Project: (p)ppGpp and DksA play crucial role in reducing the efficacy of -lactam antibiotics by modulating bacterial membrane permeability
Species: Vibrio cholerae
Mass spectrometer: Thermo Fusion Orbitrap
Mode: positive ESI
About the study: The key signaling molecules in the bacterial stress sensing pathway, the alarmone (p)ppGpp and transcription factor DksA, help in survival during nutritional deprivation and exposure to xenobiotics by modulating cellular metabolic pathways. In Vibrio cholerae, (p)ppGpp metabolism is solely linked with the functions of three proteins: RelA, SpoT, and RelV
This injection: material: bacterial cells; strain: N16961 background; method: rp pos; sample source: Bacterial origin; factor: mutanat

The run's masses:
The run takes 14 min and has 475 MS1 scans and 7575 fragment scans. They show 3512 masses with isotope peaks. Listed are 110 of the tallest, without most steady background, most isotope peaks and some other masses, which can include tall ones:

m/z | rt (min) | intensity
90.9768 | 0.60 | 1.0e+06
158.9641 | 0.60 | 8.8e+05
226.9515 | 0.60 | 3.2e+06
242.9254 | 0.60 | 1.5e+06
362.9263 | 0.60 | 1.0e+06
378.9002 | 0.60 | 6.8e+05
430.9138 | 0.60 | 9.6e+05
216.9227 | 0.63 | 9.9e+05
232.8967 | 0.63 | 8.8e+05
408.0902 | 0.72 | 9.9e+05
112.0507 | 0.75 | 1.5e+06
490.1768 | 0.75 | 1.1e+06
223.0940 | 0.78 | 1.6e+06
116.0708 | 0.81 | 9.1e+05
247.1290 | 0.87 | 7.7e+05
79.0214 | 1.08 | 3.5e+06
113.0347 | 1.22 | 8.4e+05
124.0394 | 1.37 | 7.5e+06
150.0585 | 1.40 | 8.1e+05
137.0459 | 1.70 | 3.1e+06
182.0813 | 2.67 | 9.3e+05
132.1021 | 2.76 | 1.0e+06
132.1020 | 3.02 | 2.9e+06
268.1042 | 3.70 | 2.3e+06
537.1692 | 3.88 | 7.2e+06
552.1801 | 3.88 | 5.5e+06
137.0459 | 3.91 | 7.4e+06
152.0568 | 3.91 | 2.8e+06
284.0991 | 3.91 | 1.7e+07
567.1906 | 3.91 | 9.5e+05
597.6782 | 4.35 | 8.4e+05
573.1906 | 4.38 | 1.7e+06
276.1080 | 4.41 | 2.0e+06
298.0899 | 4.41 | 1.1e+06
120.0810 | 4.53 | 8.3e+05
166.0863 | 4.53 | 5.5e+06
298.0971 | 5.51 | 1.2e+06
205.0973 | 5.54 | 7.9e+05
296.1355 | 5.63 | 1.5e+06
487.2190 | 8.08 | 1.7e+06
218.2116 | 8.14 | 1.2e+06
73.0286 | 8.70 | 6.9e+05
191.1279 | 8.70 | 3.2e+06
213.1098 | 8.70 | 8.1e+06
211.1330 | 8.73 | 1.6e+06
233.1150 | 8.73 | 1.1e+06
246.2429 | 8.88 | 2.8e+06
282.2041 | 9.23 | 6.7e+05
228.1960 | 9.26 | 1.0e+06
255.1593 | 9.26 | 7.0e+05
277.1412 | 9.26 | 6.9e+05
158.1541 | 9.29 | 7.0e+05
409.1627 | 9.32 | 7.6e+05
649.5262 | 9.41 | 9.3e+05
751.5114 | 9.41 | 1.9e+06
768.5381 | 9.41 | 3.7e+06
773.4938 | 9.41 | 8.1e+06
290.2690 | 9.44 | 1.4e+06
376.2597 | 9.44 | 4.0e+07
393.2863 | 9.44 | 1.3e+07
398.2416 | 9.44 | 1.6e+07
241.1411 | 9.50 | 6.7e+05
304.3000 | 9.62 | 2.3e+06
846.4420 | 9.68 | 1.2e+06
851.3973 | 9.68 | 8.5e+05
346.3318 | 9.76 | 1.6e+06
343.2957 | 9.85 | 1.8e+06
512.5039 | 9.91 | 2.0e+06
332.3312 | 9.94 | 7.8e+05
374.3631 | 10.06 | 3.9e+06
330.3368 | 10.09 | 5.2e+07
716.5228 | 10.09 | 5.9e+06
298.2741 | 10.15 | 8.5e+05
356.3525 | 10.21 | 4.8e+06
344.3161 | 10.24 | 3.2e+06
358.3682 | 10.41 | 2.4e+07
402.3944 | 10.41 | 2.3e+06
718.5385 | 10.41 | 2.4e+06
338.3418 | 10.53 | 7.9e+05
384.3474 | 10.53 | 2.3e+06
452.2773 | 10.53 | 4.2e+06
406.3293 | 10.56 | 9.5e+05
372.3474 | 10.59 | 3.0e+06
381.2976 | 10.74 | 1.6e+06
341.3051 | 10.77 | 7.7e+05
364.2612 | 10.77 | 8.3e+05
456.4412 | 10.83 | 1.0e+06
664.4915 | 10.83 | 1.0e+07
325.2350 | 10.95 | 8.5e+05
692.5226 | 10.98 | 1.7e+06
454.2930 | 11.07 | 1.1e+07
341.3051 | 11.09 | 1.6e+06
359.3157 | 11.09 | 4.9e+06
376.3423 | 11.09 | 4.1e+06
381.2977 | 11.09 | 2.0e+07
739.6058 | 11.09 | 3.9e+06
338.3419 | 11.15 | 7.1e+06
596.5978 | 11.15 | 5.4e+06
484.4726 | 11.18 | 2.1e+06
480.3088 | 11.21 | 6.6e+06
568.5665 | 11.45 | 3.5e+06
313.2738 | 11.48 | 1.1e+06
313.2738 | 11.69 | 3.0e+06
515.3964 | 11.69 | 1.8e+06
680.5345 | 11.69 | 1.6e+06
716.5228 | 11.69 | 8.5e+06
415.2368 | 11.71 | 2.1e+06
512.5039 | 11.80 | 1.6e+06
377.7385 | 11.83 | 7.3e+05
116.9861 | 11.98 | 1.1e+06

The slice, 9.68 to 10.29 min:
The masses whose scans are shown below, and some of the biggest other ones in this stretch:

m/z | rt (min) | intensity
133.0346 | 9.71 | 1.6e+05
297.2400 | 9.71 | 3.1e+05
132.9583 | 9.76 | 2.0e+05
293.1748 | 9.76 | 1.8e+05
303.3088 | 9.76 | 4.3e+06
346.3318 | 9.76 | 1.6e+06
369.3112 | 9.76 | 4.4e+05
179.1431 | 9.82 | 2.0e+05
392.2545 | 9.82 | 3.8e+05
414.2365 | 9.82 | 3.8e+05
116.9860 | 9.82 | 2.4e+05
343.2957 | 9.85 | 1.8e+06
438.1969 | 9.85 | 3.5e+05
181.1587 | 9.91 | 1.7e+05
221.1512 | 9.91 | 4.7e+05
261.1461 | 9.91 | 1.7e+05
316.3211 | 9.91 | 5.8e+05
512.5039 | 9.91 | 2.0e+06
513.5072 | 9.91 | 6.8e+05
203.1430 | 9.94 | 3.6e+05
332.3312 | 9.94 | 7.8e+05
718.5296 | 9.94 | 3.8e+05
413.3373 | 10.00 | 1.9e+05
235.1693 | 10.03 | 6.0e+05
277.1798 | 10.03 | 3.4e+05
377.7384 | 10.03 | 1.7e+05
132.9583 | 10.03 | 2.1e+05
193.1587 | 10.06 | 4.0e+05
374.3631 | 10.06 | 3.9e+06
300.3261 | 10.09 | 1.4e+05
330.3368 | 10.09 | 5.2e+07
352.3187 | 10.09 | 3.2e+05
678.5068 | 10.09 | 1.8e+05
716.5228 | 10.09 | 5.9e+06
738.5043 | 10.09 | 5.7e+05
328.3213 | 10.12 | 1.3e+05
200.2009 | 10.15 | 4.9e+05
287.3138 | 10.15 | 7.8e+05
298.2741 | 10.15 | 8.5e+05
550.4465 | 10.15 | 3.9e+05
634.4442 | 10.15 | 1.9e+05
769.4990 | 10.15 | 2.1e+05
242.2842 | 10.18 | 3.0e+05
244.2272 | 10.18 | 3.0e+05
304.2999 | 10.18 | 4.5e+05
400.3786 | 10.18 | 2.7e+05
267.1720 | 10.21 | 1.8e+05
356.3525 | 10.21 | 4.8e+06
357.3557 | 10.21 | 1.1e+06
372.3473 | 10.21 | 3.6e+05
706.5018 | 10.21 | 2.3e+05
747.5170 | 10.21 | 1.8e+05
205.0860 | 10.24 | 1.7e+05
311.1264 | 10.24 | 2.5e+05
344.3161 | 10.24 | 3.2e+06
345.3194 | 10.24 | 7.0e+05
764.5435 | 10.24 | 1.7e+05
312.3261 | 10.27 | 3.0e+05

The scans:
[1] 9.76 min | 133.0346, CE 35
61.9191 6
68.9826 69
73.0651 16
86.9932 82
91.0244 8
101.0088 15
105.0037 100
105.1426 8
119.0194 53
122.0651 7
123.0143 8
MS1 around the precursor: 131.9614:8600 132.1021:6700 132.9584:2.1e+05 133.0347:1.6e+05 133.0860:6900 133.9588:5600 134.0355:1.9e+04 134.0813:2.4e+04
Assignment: Likely magnesium adduct ion: MgC3H9O4+. The spectrum may be mixed.

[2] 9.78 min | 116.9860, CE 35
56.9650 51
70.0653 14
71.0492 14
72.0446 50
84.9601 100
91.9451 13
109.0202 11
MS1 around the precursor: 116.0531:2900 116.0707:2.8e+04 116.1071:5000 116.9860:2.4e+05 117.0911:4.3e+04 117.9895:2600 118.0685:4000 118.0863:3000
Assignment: Likely inorganic or metal-containing ion. This scan alone may not settle the call.

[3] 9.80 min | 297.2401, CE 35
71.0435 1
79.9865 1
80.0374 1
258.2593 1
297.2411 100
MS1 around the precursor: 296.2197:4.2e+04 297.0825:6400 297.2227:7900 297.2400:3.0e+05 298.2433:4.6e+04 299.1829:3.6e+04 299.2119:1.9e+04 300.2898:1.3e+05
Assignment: Composition C16H34NaO3+; not identified further. This ion alone may not settle the call.

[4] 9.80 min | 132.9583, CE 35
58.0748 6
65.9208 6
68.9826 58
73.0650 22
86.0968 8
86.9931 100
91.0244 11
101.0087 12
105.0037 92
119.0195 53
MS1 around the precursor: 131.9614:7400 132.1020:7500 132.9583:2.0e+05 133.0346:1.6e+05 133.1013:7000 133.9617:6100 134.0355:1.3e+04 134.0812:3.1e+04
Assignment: No formula scored well. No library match.

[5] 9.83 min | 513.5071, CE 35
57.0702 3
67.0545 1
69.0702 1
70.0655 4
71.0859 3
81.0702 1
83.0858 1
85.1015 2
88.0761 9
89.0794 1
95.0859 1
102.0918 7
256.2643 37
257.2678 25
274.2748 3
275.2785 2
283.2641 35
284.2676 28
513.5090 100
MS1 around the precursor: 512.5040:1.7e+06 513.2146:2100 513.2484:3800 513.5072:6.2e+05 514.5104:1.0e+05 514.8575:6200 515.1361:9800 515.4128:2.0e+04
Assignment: Composition C32H66NO3+; not identified further. The selected precursor is its M+1 isotope peak.

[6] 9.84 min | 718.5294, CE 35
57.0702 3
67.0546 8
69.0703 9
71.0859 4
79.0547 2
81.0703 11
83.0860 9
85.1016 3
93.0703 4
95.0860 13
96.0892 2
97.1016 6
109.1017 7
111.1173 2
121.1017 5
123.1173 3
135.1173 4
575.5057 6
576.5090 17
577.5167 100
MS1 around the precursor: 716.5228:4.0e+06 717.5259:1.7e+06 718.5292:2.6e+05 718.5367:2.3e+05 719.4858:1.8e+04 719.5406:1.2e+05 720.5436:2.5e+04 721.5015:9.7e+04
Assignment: Small ions: 95.0860 C7H11+, 83.0860 C6H11+, 81.0703 C6H9+, 69.0703 C5H9+, 67.0546 C5H7+. No formula scored well. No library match.

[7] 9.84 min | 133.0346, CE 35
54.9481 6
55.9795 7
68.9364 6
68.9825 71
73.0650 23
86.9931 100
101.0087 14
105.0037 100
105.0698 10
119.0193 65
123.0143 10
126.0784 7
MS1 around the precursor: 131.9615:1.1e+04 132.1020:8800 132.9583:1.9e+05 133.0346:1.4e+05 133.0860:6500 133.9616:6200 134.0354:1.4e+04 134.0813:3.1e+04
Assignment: Likely magnesium adduct ion: MgC3H9O4+. The spectrum may be mixed.

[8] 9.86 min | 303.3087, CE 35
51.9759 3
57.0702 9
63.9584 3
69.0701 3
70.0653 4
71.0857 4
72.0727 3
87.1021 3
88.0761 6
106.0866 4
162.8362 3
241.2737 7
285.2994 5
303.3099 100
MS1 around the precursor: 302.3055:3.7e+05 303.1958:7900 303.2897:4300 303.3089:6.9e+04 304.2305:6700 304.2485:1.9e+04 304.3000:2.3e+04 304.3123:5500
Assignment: Neutral losses: H2O to 285.2994. Composition C18H40NO2+; not identified further. The selected precursor is its M+1 isotope peak.

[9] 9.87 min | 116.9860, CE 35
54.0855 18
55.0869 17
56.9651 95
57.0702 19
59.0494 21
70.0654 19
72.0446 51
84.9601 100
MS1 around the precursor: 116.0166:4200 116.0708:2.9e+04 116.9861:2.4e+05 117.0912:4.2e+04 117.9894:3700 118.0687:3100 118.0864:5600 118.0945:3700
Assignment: Likely inorganic or metal-containing ion. This scan alone may not settle the call.

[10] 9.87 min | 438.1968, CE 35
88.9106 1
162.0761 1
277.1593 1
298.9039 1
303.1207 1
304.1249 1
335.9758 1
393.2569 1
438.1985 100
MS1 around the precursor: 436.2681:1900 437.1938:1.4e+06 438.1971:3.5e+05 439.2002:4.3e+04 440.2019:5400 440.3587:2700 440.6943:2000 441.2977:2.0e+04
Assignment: Ion formula probably C24H30NaO6+. The selected precursor is its M+1 isotope peak.

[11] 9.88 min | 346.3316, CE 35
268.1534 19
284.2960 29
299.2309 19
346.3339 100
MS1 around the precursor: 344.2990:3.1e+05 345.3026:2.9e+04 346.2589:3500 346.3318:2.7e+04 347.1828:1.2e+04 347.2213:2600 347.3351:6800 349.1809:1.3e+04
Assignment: Composition C20H44NO3+; not identified further. This scan alone may not settle the call.

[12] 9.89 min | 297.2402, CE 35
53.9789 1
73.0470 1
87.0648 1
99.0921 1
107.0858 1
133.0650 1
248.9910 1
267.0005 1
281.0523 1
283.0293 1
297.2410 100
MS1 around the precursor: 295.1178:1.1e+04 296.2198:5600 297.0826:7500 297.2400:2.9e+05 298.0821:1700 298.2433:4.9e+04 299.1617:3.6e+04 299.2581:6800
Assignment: Composition C16H34NaO3+; not identified further. This ion alone may not settle the call.

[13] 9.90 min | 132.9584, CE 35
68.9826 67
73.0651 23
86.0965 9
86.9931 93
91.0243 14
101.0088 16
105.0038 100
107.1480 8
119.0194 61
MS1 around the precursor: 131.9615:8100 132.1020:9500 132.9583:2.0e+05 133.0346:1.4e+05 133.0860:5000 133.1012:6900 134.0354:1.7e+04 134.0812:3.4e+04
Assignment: No formula scored well. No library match.

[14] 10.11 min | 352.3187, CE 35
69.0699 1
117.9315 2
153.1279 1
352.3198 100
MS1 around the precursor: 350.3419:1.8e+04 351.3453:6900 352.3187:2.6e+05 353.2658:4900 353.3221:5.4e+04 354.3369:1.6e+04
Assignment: Composition C20H43NNaO2+; not identified further. This ion alone may not settle the call.

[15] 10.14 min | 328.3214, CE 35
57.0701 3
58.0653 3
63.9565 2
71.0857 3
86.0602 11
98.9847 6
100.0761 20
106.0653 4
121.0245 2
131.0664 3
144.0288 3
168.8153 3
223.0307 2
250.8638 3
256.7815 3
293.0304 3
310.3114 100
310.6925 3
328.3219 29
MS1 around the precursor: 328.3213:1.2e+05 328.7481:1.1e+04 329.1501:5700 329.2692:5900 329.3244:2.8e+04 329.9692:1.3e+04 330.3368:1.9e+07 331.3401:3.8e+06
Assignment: Neutral losses: H2O to 310.3114. Fragment formulas: 310.3114 C20H40NO+, 100.0761 C5H10NO+, 86.0602 C4H8NO+. Likely formula C20H41NO2 ([M+H]+, ion C20H42NO2+).

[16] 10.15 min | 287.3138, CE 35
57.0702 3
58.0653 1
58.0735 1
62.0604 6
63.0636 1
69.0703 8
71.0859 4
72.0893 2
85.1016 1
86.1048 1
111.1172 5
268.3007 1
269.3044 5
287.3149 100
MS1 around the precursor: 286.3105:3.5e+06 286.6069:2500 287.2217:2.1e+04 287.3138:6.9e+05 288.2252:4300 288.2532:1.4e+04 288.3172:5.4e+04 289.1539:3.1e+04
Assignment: Neutral losses: H2O to 269.3044. Composition C18H40NO+; not identified further. The selected precursor is its M+1 isotope peak.

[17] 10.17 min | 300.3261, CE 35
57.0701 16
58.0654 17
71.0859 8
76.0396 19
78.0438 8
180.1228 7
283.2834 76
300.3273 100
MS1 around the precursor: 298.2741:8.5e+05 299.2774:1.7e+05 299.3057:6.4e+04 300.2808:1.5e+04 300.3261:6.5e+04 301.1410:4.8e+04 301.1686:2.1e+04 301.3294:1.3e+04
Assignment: Composition C19H42NO+; not identified further. This scan alone may not settle the call.

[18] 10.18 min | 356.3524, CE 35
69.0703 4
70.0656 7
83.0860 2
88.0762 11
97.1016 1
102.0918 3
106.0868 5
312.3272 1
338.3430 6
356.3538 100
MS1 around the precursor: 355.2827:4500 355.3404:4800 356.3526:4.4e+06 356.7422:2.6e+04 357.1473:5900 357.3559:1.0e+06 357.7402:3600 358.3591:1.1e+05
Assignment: Neutral losses: H2O to 338.3430. Fragments: 338.3430 C22H44NO+, 106.0868 C4H12NO2+, 88.0762 C4H10NO+, 70.0656 C4H8N+. [M+H]+ of C22H45NO2; probably n-oleyldiethanolamine, CCCCCCCCC=CCCCCCCCCN(CCO)CCO or a near isomer.

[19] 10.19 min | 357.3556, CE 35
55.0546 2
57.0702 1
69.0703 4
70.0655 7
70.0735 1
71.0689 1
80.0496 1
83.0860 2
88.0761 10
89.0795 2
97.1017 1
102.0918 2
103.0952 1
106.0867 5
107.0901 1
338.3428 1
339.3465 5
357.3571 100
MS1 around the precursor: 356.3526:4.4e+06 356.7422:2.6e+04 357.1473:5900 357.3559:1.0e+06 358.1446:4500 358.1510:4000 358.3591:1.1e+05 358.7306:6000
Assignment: Neutral losses: H2O to 339.3465. [M+H]+ of C22H45NO2; a weak lead is n-oleyldiethanolamine, CCCCCCCCC=CCCCCCCCCN(CCO)CCO or something close to it. The selected precursor is its M+1 isotope peak.

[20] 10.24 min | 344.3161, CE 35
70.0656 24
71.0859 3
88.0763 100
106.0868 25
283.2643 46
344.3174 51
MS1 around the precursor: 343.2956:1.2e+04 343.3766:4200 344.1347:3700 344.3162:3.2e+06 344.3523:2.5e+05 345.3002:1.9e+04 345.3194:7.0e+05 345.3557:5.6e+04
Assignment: Assigned ions: 283.2643 C18H35O2+, 106.0868 C4H12NO2+, 88.0763 C4H10NO+, 70.0656 C4H8N+. [M+H]+ of C20H41NO3; a weak lead is N,N-bis(2-hydroxyethyl)hexadecanamide, CCCCCCCCCCCCCCCC(=O)N(CCO)CCO or something close to it. Likely class: Fatty Acyls.

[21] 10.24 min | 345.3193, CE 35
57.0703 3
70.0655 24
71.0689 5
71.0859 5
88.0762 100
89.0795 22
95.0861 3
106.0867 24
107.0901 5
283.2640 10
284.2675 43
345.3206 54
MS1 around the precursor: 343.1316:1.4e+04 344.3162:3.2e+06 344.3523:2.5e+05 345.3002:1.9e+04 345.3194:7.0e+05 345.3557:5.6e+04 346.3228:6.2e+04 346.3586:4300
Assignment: [M+H]+ of C20H41NO3; a weak lead is N,N-bis(2-hydroxyethyl)hexadecanamide, CCCCCCCCCCCCCCCC(=O)N(CCO)CCO or something close to it. Likely class: Fatty Acyls. The selected precursor is its M+1 isotope peak.

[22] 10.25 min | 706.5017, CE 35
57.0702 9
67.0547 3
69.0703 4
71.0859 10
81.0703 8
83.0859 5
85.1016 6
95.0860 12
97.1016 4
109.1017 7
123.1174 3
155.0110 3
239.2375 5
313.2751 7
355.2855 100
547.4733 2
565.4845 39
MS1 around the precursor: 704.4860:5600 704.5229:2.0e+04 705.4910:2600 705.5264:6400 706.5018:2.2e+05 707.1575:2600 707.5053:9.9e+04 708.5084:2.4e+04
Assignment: Neutral losses: C2H8NO4P to 565.4845. Fragments: 565.4845 C35H65O5+, 355.2855 C21H39O4+, 95.0860 C7H11+, 81.0703 C6H9+, 71.0859 C5H11+, 57.0702 C4H9+. Ion formula probably C37H73NO9P+. Likely class: Glycerophospholipids.

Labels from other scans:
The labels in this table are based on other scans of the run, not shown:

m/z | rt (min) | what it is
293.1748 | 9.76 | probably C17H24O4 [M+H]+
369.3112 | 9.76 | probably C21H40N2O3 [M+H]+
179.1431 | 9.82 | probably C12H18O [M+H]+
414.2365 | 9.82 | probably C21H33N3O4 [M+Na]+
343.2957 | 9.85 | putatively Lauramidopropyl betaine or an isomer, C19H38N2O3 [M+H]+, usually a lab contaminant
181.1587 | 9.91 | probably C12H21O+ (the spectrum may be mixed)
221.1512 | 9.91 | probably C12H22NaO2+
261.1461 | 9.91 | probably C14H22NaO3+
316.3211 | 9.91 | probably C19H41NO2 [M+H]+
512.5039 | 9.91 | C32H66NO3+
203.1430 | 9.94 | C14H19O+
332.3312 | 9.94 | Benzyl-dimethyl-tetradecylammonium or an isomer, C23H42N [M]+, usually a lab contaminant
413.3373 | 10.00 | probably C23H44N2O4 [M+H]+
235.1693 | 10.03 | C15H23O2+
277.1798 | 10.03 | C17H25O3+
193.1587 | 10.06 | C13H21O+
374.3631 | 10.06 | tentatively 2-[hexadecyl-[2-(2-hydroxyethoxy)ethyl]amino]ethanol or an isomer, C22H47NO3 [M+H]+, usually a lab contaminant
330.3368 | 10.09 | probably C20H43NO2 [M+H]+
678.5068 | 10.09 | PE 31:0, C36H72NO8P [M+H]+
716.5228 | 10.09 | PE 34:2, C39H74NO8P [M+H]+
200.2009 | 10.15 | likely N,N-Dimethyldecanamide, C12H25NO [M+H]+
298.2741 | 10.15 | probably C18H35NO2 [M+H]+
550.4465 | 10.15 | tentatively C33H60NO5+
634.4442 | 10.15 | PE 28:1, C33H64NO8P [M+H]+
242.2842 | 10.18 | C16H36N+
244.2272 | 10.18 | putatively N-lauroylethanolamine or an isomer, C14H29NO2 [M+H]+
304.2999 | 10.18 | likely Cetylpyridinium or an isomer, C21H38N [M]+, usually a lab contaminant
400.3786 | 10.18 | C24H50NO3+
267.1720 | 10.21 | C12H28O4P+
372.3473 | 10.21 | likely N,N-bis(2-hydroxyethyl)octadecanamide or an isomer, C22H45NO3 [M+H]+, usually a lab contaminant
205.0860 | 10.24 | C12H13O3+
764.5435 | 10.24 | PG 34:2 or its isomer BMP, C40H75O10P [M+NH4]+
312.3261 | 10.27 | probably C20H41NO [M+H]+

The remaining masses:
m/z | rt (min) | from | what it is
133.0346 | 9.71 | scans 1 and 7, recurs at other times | probably a magnesium adduct ion (perhaps background, or a peak's tail)
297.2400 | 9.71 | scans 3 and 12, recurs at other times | probably C16H34NaO3+ (perhaps background, or a peak's tail)
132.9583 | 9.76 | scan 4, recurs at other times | no label (perhaps background, or a peak's tail)
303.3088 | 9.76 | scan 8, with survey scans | probably an isotope peak of 302.3055
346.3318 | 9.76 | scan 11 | probably C20H44NO3+
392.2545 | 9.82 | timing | probably [M+H]+ of the molecule that gives 414.2365 (C21H33N3O4)
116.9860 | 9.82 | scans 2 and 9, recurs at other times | probably an inorganic or metal-containing ion (perhaps background, or a peak's tail)
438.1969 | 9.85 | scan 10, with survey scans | probably an isotope peak of 437.1937
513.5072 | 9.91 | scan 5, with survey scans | probably an isotope peak of 512.5039
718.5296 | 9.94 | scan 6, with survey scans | probably an isotope peak of 716.5228
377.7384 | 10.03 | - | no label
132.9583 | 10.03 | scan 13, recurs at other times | no label (perhaps background, or a peak's tail)
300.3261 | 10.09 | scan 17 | probably C19H42NO+
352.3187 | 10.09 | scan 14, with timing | probably [M+Na]+ of the molecule that gives 330.3368 (C20H43NO2)
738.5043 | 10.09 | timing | probably [M+Na]+ of the molecule that gives 716.5228 (PE 34:2)
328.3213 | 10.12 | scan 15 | probably C20H41NO2 [M+H]+
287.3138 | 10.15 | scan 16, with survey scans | probably an isotope peak of 286.3105
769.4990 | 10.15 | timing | probably [M+Na]+ of the molecule that gives 764.5435 (PG 34:2 or its isomer BMP)
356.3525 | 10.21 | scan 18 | likely n-oleyldiethanolamine or an isomer, C22H45NO2 [M+H]+, usually a lab contaminant
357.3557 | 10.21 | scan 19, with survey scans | probably an isotope peak of 356.3525
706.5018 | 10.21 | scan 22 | tentatively C37H73NO9P+
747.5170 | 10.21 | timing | probably [M+H]+ of the molecule that gives 764.5435 (PG 34:2 or its isomer BMP)
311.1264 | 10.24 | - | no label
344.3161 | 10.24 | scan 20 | tentatively N,N-bis(2-hydroxyethyl)hexadecanamide or an isomer, C20H41NO3 [M+H]+, usually a lab contaminant
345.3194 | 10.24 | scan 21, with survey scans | probably an isotope peak of 344.3161

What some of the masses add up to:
- At 9.82 min, 2 masses probably come from one molecule, C21H33N3O4: 414.2365 [M+Na]+ and 392.2545 [M+H]+.
- At 10.09 min, 2 masses probably come from one molecule, PE 34:2 (C39H74NO8P): 716.5228 [M+H]+ and 738.5043 [M+Na]+.
- At 10.09 min, 2 masses probably come from one molecule, C20H43NO2: 330.3368 [M+H]+ and 352.3187 [M+Na]+.
- At 10.24 min, 3 masses probably come from one molecule, PG 34:2 or its isomer BMP (C40H75O10P): 764.5435 [M+NH4]+, 747.5170 [M+H]+ and 769.4990 [M+Na]+.